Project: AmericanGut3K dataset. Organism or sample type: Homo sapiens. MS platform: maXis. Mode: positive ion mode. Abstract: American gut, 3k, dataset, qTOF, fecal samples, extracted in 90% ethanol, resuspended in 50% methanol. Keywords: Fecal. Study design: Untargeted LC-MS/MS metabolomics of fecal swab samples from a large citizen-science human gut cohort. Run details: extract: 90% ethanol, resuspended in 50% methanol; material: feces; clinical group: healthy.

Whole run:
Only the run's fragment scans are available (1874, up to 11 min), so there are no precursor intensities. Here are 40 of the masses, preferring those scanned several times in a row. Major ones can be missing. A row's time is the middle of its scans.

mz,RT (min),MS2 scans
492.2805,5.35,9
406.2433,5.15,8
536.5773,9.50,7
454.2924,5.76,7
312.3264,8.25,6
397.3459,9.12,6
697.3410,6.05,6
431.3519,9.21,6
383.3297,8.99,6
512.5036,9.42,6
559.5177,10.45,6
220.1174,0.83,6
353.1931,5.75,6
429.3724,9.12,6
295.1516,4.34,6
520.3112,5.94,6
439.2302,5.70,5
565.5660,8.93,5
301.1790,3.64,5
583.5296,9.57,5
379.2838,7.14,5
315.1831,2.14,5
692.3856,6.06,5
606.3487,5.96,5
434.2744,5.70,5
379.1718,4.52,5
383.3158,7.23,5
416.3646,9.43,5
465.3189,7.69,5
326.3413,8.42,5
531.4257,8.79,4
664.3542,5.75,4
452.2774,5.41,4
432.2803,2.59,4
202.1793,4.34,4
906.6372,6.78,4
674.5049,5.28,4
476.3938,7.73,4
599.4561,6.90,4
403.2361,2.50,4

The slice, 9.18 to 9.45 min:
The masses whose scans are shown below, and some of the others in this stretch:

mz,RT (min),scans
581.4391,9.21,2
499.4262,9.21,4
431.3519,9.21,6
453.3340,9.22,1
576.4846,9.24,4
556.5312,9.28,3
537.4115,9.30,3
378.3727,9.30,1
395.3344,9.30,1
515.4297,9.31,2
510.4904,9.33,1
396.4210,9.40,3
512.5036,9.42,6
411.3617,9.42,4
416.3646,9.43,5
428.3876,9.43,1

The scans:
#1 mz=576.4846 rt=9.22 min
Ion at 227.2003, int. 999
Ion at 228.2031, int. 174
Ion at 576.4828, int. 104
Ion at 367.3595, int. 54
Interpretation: Tentative composition C32H66NO7+. This ion alone may not settle the call.

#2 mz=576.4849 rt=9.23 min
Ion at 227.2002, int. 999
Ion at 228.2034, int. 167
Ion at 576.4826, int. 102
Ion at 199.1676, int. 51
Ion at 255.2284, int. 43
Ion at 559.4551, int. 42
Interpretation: Fragments: 227.2002 C14H27O2+, 199.1676 C12H23O2+. [M+NH4]+ of C32H62O7; a weak lead is CCCCCCCCCCCC(=O)OCCOCCOCCOCCOC(=O)CCCCCCCCCCC or something close to it. Likely class: Glycerolipids.

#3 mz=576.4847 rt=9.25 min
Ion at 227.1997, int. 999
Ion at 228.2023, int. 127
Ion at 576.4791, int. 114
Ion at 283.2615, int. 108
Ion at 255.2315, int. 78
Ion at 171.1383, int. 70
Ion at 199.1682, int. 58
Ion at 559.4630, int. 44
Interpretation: Tentative composition C32H66NO7+. This ion alone may not settle the call.

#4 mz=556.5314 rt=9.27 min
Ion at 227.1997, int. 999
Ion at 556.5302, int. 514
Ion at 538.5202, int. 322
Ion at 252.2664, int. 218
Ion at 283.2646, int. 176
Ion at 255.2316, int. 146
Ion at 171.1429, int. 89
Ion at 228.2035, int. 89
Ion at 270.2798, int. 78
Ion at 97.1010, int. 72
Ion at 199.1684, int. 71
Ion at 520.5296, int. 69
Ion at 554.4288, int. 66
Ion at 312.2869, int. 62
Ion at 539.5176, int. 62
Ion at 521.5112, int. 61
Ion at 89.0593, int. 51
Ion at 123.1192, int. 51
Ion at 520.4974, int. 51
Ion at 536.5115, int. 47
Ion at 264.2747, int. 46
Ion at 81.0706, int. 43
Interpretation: Losses from the precursor: H2O to 538.5202. Fragments: 538.5202 C34H68NO3+, 227.1997 C14H27O2+. Tentatively the lipid Cer 34:0;O3 (C34H69NO4, [M+H]+).

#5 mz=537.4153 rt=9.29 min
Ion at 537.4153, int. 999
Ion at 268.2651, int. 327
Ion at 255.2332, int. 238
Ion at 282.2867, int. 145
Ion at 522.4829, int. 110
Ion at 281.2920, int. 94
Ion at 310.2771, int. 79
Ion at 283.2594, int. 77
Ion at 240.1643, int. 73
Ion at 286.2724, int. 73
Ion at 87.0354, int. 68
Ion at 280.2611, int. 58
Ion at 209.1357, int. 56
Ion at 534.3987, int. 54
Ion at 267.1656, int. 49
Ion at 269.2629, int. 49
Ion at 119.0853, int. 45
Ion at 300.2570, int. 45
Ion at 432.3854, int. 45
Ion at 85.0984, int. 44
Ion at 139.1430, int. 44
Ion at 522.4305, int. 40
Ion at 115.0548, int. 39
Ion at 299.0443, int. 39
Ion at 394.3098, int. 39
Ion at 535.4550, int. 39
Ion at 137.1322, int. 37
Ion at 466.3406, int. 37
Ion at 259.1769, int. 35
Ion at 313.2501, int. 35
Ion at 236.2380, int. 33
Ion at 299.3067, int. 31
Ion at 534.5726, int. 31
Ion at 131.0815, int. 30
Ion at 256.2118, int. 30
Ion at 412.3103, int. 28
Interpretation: Tentative composition C30H58NaO6+. This ion alone may not settle the call.

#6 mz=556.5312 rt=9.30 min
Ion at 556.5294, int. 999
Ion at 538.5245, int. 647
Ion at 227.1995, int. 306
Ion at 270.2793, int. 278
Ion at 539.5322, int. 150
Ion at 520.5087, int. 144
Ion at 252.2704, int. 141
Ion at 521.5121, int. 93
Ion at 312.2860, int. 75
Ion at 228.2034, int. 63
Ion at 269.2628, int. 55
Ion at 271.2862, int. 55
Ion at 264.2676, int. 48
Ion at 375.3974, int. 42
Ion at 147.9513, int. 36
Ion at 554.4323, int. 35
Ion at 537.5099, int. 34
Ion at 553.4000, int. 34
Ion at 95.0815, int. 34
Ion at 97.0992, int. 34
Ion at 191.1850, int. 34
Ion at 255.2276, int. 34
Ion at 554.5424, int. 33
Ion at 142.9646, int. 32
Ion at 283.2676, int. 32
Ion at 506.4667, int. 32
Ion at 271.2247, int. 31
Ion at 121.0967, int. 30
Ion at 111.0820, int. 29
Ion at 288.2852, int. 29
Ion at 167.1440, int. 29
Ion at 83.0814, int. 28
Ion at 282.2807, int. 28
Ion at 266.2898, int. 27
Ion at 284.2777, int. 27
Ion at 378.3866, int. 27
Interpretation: Losses from the precursor: 2 H2O to 520.5087. Fragment formulas: 270.2793 C17H36NO+, 227.1995 C14H27O2+. Ion formula C34H70NO4+; adduct and structure open.

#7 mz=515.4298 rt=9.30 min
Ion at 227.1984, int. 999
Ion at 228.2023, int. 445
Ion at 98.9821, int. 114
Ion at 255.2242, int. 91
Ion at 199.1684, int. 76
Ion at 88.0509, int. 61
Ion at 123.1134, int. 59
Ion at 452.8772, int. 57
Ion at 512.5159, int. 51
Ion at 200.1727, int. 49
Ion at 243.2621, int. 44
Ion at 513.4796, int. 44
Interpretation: Tentative composition C30H59O6+. A better scan would help confirm this.

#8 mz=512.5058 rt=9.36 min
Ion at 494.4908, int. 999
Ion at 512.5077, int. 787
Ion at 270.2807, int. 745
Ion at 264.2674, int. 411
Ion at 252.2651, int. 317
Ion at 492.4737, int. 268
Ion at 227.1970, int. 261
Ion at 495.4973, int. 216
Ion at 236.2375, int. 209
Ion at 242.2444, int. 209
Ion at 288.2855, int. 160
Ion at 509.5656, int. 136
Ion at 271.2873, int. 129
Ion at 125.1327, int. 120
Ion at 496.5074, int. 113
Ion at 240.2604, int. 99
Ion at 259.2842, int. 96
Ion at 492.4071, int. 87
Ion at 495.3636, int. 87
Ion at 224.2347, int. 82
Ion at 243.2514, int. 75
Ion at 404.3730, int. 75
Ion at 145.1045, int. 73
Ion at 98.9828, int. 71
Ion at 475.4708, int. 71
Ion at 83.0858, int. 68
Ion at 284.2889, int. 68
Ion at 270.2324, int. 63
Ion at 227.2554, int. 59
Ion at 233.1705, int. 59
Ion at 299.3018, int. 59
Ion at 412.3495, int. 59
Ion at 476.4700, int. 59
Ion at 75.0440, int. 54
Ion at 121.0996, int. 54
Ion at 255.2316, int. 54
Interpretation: Fragments with one fitting formula: 125.1327 C9H17+, 83.0858 C6H11+, 75.0440 C3H7O2+. Formula: undetermined. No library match.

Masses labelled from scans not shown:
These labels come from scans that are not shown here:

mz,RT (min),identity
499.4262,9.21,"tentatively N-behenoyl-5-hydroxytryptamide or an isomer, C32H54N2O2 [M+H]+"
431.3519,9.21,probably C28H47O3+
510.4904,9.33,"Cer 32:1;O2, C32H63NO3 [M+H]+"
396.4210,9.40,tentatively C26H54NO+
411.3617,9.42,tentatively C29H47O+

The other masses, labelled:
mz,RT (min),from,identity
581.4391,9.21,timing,"probably [M+Na]+ of the molecule that gives 576.4846 (C32H62O7), usually a lab contaminant"
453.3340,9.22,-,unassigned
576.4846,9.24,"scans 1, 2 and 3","tentatively CCCCCCCCCCCC(=O)OCCOCCOCCOCCOC(=O)CCCCCCCCCCC or an isomer, C32H62O7 [M+NH4]+, usually a lab contaminant"
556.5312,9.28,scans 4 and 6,"tentatively Cer 34:0;O3, C34H69NO4 [M+H]+"
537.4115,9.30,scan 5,tentatively C30H58NaO6+
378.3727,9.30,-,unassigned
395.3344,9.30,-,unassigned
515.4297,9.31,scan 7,tentatively C30H59O6+
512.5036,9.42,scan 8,unassigned
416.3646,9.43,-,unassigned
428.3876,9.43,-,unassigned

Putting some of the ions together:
- At 9.24 min, 2 masses probably come from one molecule, tentatively CCCCCCCCCCCC(=O)OCCOCCOCCOCCOC(=O)CCCCCCCCCCC or an isomer (C32H62O7), usually a lab contaminant: 576.4846 [M+NH4]+ and 581.4391 [M+Na]+.